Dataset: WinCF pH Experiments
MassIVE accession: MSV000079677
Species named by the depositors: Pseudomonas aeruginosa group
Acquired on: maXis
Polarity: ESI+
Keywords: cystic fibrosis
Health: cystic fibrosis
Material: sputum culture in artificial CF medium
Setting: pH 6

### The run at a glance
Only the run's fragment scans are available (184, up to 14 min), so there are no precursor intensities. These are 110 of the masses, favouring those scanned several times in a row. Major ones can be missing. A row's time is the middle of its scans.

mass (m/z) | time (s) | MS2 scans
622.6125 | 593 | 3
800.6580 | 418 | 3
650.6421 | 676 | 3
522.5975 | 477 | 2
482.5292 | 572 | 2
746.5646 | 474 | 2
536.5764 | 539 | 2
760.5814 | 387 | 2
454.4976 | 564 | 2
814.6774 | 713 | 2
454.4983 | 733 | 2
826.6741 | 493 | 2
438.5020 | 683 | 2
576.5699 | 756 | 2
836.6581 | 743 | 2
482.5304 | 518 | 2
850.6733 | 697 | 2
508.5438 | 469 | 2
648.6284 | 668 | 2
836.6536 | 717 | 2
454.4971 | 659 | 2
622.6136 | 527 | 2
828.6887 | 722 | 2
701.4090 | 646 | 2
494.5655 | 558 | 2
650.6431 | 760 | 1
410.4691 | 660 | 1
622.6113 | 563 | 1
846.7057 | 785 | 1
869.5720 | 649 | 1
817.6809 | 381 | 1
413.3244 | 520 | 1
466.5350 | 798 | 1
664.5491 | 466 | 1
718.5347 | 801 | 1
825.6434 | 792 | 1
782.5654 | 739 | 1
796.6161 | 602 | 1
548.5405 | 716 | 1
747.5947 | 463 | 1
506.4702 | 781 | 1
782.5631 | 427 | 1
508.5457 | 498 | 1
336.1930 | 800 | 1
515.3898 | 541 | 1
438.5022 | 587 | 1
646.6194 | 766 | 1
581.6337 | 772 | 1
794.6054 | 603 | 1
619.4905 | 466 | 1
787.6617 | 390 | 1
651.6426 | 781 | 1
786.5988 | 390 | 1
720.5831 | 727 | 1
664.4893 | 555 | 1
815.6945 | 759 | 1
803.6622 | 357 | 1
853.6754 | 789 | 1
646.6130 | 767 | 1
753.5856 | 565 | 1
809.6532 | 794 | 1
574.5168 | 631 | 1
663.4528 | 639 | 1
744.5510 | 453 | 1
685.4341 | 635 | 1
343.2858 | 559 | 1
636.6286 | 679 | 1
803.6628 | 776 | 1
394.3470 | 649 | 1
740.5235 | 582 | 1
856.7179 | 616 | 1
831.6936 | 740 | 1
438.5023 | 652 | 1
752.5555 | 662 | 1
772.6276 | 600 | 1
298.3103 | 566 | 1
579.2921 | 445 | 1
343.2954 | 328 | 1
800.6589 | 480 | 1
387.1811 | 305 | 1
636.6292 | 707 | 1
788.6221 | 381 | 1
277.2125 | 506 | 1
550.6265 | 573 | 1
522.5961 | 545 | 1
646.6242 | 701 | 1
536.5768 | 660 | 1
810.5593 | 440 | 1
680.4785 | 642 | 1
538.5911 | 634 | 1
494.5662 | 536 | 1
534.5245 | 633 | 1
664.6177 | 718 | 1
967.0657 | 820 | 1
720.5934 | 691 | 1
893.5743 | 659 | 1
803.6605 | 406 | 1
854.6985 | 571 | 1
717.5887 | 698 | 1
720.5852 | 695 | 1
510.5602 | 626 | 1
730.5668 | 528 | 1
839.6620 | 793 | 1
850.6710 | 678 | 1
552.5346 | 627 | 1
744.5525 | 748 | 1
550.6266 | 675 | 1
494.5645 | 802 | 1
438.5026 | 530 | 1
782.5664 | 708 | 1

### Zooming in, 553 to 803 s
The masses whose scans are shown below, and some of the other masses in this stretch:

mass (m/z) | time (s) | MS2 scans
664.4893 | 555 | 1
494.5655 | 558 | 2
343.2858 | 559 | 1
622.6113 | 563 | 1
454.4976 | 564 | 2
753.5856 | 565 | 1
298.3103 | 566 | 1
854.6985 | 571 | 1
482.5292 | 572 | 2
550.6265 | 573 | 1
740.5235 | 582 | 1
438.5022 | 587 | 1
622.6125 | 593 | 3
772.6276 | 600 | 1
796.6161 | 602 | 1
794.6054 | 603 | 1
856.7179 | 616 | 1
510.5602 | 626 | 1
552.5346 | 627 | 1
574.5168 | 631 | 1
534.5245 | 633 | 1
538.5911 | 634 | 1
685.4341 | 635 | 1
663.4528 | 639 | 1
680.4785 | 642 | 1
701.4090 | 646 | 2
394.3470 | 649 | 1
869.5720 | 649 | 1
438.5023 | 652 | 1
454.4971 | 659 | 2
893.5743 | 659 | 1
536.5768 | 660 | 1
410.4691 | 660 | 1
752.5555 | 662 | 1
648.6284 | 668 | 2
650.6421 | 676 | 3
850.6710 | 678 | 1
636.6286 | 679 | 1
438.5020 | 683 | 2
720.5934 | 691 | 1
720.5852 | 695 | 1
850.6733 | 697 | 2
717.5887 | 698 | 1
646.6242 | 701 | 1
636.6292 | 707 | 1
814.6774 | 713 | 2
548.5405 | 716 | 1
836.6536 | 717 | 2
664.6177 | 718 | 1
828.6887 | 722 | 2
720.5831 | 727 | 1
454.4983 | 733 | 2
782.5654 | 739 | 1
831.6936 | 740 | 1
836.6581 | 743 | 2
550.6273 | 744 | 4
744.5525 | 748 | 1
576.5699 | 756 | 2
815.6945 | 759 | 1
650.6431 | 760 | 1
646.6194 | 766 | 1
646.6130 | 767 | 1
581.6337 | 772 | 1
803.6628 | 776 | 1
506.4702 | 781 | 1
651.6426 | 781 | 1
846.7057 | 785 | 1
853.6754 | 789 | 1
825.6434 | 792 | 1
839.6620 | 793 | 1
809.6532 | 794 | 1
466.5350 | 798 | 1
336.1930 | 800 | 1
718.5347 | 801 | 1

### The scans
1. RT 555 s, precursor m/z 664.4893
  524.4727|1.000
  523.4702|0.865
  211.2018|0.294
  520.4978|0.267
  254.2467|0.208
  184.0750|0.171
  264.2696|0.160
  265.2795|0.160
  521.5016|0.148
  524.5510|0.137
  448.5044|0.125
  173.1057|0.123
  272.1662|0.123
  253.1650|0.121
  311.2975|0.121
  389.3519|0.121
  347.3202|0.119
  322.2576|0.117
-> Composition C35H71NO8P+; not identified further. Likely class: Glycerophospholipids.
Assigned peaks: m/z 254.2467 C16H32NO+; m/z 322.2576 C16H36NO5+; m/z 347.3202 C23H41NO+•; m/z 523.4702 C33H63O4+

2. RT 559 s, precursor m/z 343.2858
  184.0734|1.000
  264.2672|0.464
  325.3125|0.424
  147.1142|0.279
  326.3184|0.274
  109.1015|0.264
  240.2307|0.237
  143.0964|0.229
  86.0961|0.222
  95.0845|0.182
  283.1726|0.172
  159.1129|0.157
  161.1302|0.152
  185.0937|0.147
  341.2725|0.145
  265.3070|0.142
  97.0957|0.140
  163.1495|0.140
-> By mass alone: 109.1015 C8H13+, 86.0961 C5H12N+. No formula scored well. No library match.

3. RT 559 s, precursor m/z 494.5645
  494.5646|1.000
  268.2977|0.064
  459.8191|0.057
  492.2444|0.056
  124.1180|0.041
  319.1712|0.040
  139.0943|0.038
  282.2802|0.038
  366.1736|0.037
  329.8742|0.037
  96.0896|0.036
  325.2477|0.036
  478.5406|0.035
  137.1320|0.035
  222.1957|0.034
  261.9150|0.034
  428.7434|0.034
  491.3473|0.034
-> Best ion formula, uncertain: C34H72N+. This scan alone may not settle the call.

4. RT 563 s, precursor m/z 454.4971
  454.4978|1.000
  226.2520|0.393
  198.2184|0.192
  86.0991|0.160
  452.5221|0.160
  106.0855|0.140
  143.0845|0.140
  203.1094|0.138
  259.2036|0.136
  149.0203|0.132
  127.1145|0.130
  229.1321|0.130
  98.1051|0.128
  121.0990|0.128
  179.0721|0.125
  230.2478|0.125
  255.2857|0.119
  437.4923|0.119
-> Best ion formula, uncertain: C30H64NO+. This scan alone may not settle the call. Some main peaks are unassigned, so the spectrum may be mixed.

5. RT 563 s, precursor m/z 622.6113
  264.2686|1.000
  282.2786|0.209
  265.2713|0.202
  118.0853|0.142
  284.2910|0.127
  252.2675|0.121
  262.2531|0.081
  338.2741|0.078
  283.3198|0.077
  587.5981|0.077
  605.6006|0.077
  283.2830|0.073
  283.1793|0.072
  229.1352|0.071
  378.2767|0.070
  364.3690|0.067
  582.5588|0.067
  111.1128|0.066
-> ceramide; Cer 18:1;O2/22:0; C40H79NO3; [M+H]+.
Assigned peaks: m/z 118.0853 C5H12NO2+; m/z 252.2675 C17H34N+; m/z 262.2531 C18H32N+; m/z 282.2786 C18H36NO+

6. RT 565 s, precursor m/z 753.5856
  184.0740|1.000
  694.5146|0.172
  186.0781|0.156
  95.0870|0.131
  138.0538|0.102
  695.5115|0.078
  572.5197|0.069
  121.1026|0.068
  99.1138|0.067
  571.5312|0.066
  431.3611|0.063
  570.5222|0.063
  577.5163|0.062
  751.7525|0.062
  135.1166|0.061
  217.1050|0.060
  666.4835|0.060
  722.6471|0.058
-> Precursor loses C3H9N to 694.5146. By mass alone: 135.1166 C10H15+. No formula scored well. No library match.

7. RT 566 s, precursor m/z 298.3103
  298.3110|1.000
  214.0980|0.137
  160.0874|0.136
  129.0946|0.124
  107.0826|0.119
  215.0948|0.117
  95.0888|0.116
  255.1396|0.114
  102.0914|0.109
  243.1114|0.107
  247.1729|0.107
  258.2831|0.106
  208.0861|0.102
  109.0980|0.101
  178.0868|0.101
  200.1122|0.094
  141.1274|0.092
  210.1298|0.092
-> Best ion formula, uncertain: C19H40NO+. Some main peaks are unassigned, so the spectrum may be mixed.

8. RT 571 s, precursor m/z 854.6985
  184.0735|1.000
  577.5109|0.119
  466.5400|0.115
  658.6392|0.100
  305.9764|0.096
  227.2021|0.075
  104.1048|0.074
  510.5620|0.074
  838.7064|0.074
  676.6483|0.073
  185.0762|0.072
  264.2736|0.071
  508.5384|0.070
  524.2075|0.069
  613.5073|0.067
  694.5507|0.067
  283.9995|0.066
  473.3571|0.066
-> [M+H]+ of PC O-42:3, C50H96NO7P (rule-based lipid annotation).
Assigned peaks: m/z 510.5620 C34H72NO+; m/z 694.5507 C41H77NO5P+

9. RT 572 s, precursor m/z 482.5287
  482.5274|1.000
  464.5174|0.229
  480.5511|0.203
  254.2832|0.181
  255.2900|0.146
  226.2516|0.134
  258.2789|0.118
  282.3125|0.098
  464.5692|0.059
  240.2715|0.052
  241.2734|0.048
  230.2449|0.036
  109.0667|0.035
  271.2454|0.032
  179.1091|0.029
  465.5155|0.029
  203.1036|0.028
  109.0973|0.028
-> Composition C32H68NO+; not identified further. This scan alone may not settle the call.

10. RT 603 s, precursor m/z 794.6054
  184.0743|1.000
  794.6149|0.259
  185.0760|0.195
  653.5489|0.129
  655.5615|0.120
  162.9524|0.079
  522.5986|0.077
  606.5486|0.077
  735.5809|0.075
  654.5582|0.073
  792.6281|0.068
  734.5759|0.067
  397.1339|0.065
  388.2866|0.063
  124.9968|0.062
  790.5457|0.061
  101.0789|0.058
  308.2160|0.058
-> Lipid: PC O-38:5 (C46H84NO7P, [M+H]+). Sum composition; the individual chains are not resolved.
Assigned peaks: m/z 388.2866 C24H38NO3+; m/z 522.5986 C36H76N+; m/z 654.5582 C39H77NO4P+; m/z 655.5615 C43H75O4+

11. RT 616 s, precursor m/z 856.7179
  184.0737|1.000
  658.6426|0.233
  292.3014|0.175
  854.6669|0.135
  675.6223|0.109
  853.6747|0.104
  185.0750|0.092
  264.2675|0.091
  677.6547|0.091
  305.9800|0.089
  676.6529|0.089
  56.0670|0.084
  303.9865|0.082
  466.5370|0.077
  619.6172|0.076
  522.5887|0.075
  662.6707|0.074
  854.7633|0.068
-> [M+H]+ of PC O-42:2, C50H98NO7P (rule-based lipid annotation).
Assigned peaks: m/z 292.3014 C20H38N+; m/z 466.5370 C32H68N+; m/z 677.6547 C48H85O+

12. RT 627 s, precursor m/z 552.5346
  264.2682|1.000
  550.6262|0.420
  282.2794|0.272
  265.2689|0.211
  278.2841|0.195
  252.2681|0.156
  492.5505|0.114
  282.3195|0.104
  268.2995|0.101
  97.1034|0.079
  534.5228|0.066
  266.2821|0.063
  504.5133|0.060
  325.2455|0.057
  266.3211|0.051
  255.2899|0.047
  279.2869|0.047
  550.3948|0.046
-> The fragments point to ceramide: Cer 18:1;O2/17:0, C35H69NO3, [M+H]+.
Assigned peaks: m/z 252.2681 C17H34N+; m/z 266.2821 C18H36N+; m/z 268.2995 C18H38N+; m/z 278.2841 C19H36N+; m/z 282.2794 C18H36NO+; m/z 504.5133 C34H66NO+ (loss of CH4O2); m/z 534.5228 C35H68NO2+ (loss of H2O)

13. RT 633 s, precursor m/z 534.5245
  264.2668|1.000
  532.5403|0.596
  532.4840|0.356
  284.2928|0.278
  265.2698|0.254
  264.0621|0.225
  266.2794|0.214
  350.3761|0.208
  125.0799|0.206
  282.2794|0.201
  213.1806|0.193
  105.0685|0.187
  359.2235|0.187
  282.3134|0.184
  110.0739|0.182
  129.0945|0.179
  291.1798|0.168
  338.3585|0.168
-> Fragments are those of a ceramide. Mass fits Cer 18:1;O2/17:0, C35H69NO3, as [M+H-H2O]+.
Assigned peaks: m/z 282.2794 C18H36NO+; m/z 282.3134 C19H40N+; m/z 284.2928 C18H38NO+; m/z 350.3761 C24H48N+

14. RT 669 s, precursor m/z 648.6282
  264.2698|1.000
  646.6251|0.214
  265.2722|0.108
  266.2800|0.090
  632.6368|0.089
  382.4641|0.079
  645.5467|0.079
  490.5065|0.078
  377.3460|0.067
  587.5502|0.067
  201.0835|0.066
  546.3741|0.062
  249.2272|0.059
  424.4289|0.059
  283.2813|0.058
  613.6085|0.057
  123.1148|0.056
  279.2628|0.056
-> [M+H]+ of Cer 18:1;O2/24:1, C42H81NO3 (rule-based lipid annotation).

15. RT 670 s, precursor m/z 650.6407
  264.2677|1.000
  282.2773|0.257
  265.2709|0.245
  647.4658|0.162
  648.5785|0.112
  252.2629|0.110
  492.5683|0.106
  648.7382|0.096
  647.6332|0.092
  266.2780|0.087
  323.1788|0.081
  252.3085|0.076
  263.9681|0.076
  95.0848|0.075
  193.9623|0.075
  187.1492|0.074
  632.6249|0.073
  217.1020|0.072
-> The fragments point to ceramide: Cer 18:1;O2/24:0, C42H83NO3, [M+H]+.
Assigned peaks: m/z 95.0848 C7H11+; m/z 282.2773 C18H36NO+

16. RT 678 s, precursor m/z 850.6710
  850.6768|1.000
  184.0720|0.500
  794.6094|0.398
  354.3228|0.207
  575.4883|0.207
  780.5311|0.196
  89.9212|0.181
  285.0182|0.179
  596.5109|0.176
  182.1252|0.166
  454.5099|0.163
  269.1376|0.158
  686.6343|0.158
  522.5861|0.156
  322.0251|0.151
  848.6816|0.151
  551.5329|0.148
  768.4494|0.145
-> [M+H]+ of PC O-42:5, C50H92NO7P (rule-based lipid annotation).
Assigned peaks: m/z 794.6094 C46H85NO7P+ (loss of C4H8); m/z 850.6768 precursor

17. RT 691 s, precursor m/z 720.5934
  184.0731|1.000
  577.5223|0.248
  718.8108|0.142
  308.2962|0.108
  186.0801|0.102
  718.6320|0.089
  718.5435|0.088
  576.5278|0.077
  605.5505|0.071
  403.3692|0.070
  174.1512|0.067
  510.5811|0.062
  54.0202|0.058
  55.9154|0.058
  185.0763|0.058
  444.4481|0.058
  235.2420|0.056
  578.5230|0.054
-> ether phosphatidylcholine; PC O-32:0; C40H82NO7P; [M+H]+.
Assigned peaks: m/z 235.2420 C17H31+; m/z 308.2962 C20H38NO+; m/z 605.5505 C39H73O4+

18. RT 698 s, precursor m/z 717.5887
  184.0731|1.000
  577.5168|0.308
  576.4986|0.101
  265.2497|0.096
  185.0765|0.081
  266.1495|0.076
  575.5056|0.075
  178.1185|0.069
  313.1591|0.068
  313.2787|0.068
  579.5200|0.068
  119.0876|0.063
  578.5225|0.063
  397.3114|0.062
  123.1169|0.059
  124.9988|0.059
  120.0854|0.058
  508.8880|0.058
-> Fragments are those of a sphingomyelin. Mass fits SM 35:1;O2, C40H81N2O6P, as [M+H]+.
Assigned peaks: m/z 123.1169 C9H15+; m/z 266.1495 C11H25NO4P+

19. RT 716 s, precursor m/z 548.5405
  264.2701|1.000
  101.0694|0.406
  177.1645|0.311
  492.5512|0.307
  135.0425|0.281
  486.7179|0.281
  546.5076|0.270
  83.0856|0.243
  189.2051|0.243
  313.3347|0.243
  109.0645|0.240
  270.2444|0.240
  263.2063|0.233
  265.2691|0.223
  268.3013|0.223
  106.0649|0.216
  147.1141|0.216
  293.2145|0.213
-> Cer 18:1;O2/18:0, C36H71NO3, [M+H-H2O]+; ceramide by its class-specific fragments.
Assigned peaks: m/z 83.0856 C6H11+; m/z 106.0649 C7H8N+; m/z 109.0645 C7H9O+; m/z 177.1645 C13H21+; m/z 268.3013 C18H38N+; m/z 492.5512 C34H70N+ (loss of C2O2)

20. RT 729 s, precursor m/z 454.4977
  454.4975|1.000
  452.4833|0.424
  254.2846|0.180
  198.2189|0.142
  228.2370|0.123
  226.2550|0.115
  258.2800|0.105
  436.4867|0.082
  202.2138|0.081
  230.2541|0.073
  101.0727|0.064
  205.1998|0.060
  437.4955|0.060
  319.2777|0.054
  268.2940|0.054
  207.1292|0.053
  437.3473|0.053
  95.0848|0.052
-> Best ion formula, uncertain: C30H64NO+.

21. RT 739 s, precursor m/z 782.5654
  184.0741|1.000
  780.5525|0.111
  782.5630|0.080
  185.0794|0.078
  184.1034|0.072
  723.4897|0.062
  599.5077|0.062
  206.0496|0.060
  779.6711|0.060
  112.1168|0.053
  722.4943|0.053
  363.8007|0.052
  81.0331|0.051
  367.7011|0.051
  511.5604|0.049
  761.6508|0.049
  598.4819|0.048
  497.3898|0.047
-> Likely formula C44H80NO8P ([M+H]+, ion C44H81NO8P+). Likely class: Glycerophospholipids.
Assigned peaks: m/z 81.0331 C5H5O+; m/z 782.5630 precursor

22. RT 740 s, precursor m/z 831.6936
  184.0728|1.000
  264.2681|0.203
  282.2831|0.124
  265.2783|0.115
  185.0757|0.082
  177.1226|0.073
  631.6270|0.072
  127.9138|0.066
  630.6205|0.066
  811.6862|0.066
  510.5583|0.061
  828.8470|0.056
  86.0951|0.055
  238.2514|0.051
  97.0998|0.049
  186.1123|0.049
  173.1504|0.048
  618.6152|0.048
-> Likely formula C47H95N2O7P ([M+H]+, ion C47H96N2O7P+). Likely class: Glycerophospholipids.
Assigned peaks: m/z 177.1226 C7H17N2O3+; m/z 186.1123 C9H16NO3+; m/z 238.2514 C16H32N+; m/z 510.5583 C34H72NO+; m/z 618.6152 C41H80NO2+; m/z 630.6205 C42H80NO2+

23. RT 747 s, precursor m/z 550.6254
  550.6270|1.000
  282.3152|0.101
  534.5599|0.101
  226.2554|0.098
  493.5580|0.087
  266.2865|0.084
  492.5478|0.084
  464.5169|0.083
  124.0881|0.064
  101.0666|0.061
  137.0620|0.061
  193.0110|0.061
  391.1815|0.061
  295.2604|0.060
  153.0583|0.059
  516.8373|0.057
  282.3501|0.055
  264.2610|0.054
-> Best ion formula, uncertain: C38H80N+. This scan alone may not settle the call.

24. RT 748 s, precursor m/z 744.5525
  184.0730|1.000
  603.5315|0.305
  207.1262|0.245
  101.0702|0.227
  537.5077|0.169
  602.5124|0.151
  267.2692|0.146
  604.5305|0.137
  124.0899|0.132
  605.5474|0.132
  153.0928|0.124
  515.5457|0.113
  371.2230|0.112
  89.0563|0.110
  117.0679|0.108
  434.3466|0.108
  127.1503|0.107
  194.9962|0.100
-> Best ion formula, uncertain: C41H79NO8P+. Likely class: Glycerophospholipids.
Assigned peaks: m/z 207.1262 C12H17NO2+•; m/z 267.2692 C18H35O+; m/z 371.2230 C23H31O4+; m/z 602.5124 C38H68NO4+; m/z 603.5315 C39H71O4+; m/z 604.5305 C38H70NO4+; m/z 605.5474 C39H73O4+

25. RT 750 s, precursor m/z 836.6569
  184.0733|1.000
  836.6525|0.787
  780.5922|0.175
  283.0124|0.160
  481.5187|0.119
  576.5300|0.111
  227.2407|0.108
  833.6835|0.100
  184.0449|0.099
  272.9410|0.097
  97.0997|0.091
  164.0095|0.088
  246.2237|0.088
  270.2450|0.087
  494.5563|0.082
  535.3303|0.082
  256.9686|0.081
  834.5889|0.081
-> Best ion formula, uncertain: C49H91NO7P+. This scan alone may not settle the call.
Assigned peaks: m/z 164.0095 C4H7NO4P+; m/z 780.5922 C45H83NO7P+ (loss of C4H8); m/z 836.6525 precursor

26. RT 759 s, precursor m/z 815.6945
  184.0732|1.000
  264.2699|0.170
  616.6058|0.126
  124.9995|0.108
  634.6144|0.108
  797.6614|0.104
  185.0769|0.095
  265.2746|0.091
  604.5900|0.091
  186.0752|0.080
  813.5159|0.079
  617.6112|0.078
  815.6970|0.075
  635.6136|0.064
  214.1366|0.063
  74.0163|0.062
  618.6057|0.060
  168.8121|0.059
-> No formula scored well. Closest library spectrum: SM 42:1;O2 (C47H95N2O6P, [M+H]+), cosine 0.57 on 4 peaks; too weak to name it.

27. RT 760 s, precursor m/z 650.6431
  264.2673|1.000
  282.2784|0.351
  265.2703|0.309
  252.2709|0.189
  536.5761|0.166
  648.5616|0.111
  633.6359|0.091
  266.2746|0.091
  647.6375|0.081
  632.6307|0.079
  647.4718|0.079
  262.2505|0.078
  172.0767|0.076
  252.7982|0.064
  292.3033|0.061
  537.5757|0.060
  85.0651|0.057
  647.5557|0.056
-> Cer 18:1;O2/24:0, C42H83NO3, [M+H]+; ceramide by its class-specific fragments.
Assigned peaks: m/z 85.0651 C5H9O+; m/z 282.2784 C18H36NO+; m/z 536.5761 C36H74NO+; m/z 632.6307 C42H82NO2+ (loss of H2O)

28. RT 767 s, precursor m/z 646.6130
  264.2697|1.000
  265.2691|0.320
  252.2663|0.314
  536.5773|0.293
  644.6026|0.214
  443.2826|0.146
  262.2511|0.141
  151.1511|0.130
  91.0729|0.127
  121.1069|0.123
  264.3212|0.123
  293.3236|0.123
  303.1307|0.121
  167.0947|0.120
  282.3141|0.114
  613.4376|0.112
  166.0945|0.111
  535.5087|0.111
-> Best ion formula, uncertain: C42H80NO3+.

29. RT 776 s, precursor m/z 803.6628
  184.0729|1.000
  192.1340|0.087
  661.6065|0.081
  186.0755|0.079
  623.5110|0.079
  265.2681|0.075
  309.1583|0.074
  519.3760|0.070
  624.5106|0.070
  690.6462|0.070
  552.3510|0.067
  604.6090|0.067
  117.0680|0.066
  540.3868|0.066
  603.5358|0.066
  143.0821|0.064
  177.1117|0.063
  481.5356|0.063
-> Best ion formula, uncertain: C45H92N2O7P+.
Assigned peaks: m/z 143.0821 C6H11N2O2+; m/z 481.5356 C33H69O+; m/z 623.5110 C33H72N2O6P+

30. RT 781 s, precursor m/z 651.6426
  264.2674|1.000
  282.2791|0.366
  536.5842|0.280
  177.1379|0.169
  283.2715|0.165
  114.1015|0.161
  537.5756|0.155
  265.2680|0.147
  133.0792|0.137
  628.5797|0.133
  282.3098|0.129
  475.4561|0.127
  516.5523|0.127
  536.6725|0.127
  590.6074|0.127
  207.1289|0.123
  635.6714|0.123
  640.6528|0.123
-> By mass alone: 114.1015 C5H12N3+. Ranked ion formulas (unconfirmed): C41H83N2O3+ 0.18. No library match.

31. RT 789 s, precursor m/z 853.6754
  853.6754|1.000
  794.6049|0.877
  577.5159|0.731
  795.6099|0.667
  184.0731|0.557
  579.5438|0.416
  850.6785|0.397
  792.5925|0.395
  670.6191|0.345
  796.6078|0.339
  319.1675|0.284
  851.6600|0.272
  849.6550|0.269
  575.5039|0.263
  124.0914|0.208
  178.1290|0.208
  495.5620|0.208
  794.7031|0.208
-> Best ion formula, uncertain: C49H94N2O7P+. This scan alone may not settle the call.

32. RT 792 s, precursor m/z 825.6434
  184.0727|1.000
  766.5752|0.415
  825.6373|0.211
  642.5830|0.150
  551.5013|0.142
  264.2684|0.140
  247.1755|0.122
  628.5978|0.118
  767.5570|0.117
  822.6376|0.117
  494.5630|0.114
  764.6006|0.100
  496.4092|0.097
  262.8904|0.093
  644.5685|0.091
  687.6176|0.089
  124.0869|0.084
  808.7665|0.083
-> Best ion formula, uncertain: C47H90N2O7P+.
Assigned peaks: m/z 494.5630 C34H72N+; m/z 496.4092 C26H59NO5P+; m/z 551.5013 C35H67O4+; m/z 642.5830 C42H76NO3+; m/z 766.5752 C44H81NO7P+ (loss of C3H9N); m/z 825.6373 precursor

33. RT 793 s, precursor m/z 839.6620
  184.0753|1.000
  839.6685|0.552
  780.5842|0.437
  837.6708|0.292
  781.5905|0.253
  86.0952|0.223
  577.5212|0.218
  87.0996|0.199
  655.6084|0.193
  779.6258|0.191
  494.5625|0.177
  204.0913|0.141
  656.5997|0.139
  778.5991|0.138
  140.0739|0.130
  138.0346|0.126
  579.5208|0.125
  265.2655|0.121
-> Tentatively the lipid PC O-40:5 (C48H88NO7P, [M+NH4]+).
Assigned peaks: m/z 494.5625 C34H72N+; m/z 579.5208 C32H72N2O4P+; m/z 778.5991 C45H83N2O6P+•; m/z 779.6258 C47H88O6P+ (loss of CH4N2O); m/z 780.5842 C45H83NO7P+ (loss of C3H9N); m/z 839.6685 precursor

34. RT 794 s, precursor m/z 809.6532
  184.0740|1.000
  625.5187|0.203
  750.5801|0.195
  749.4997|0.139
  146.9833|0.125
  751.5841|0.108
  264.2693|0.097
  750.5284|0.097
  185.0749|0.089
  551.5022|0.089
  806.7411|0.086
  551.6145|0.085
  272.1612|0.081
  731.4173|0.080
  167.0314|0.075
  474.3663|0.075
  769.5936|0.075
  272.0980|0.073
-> Likely formula C47H89N2O6P ([M+H]+, ion C47H90N2O6P+). Likely class: Sphingolipids.
Assigned peaks: m/z 146.9833 C4H4O4P+; m/z 272.1612 C10H27NO5P+; m/z 551.6145 C38H79O+; m/z 750.5801 C44H81NO6P+ (loss of C3H9N); m/z 751.5841 C44H82NO6P+•

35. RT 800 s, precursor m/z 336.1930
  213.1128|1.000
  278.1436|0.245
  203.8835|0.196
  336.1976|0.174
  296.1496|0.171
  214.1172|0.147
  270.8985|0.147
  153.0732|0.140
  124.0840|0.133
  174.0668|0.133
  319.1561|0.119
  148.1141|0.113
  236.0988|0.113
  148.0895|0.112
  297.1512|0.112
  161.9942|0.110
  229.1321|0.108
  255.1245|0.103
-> Best ion formula, uncertain: C18H22N7+. This scan alone may not settle the call. Some main peaks are unassigned, so the spectrum may be mixed.

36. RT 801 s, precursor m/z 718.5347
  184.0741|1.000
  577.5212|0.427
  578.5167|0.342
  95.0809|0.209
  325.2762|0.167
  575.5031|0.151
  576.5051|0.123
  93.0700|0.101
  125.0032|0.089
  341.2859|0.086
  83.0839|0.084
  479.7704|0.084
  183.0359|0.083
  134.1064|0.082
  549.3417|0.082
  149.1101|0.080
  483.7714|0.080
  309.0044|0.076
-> Best ion formula, uncertain: C39H77NO8P+. Likely class: Glycerophospholipids.
Assigned peaks: m/z 93.0700 C7H9+; m/z 325.2762 C23H35N+•; m/z 575.5031 C37H67O4+; m/z 577.5212 C37H69O4+; m/z 578.5167 C36H68NO4+

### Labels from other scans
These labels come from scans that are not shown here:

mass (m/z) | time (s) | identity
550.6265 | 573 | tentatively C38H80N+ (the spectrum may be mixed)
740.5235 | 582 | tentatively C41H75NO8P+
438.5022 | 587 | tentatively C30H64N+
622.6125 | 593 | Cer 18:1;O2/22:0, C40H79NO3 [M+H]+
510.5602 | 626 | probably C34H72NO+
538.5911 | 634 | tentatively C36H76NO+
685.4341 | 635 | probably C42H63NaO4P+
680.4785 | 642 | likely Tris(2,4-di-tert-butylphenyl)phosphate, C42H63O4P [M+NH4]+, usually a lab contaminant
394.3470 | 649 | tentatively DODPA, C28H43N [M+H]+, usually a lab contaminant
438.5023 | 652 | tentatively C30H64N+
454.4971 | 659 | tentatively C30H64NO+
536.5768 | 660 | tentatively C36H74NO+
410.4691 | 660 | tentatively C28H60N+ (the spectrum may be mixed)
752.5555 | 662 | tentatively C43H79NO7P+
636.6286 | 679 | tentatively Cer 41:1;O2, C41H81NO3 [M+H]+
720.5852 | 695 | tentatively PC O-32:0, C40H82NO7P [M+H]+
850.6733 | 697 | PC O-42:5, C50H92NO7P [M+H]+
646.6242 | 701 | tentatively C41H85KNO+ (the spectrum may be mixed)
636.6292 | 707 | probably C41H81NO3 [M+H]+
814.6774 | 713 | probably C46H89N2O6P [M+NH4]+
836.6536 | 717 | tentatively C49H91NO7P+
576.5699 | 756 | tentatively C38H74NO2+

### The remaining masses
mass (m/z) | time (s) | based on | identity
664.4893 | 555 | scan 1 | C35H71NO8P+
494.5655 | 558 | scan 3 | tentatively C34H72N+
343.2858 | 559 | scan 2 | not assigned
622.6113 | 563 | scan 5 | Cer 18:1;O2/22:0, C40H79NO3 [M+H]+
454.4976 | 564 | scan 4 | tentatively C30H64NO+ (the spectrum may be mixed)
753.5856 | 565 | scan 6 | not assigned
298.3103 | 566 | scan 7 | tentatively C19H40NO+ (the spectrum may be mixed)
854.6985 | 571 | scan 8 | PC O-42:3, C50H96NO7P [M+H]+
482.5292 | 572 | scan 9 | probably C32H68NO+
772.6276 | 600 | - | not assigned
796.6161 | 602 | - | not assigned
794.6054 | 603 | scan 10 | PC O-38:5, C46H84NO7P [M+H]+
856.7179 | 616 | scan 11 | PC O-42:2, C50H98NO7P [M+H]+
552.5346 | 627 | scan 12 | Cer 18:1;O2/17:0, C35H69NO3 [M+H]+
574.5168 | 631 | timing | probably [M+Na]+ of the molecule that gives 552.5346 (Cer 18:1;O2/17:0)
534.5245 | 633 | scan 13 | Cer 18:1;O2/17:0, C35H69NO3 [M+H-H2O]+
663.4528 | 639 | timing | probably [M+H]+ of the molecule that gives 680.4785 (likely Tris(2,4-di-tert-butylphenyl)phosphate), usually a lab contaminant
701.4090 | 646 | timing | probably [M+K]+ of the molecule that gives 680.4785 (likely Tris(2,4-di-tert-butylphenyl)phosphate), usually a lab contaminant
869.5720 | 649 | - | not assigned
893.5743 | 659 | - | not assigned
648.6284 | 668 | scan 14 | Cer 18:1;O2/24:1, C42H81NO3 [M+H]+
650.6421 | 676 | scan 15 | Cer 18:1;O2/24:0, C42H83NO3 [M+H]+
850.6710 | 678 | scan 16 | PC O-42:5, C50H92NO7P [M+H]+
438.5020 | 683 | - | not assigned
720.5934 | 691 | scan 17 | PC O-32:0, C40H82NO7P [M+H]+
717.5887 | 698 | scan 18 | SM 35:1;O2, C40H81N2O6P [M+H]+
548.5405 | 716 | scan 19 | Cer 18:1;O2/18:0, C36H71NO3 [M+H-H2O]+
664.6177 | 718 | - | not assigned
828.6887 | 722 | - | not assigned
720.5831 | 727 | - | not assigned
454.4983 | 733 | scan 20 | tentatively C30H64NO+
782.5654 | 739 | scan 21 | probably C44H80NO8P [M+H]+
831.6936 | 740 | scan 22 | probably C47H95N2O7P [M+H]+
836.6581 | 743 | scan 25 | tentatively C49H91NO7P+
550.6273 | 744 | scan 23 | tentatively C38H80N+
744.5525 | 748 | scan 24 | tentatively C41H79NO8P+
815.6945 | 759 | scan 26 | not assigned
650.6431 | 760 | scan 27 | Cer 18:1;O2/24:0, C42H83NO3 [M+H]+
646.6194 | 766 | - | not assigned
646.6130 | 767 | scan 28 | tentatively C42H80NO3+
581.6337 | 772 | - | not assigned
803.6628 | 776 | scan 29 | tentatively C45H92N2O7P+
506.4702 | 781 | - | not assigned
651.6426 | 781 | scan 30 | not assigned
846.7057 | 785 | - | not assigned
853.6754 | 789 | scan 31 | tentatively C49H94N2O7P+
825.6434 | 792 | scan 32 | tentatively C47H90N2O7P+
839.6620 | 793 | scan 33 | tentatively PC O-40:5, C48H88NO7P [M+NH4]+
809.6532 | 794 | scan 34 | probably C47H89N2O6P [M+H]+
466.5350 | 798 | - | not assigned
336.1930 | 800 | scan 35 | tentatively C18H22N7+ (the spectrum may be mixed)
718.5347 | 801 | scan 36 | tentatively C39H77NO8P+

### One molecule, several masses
- At 627 s, 2 masses probably come from one molecule, Cer 18:1;O2/17:0 (C35H69NO3): 552.5346 [M+H]+ and 574.5168 [M+Na]+.
- At 642 s, 3 masses probably come from one molecule, likely Tris(2,4-di-tert-butylphenyl)phosphate (C42H63O4P), usually a lab contaminant: 680.4785 [M+NH4]+, 663.4528 [M+H]+ and 701.4090 [M+K]+.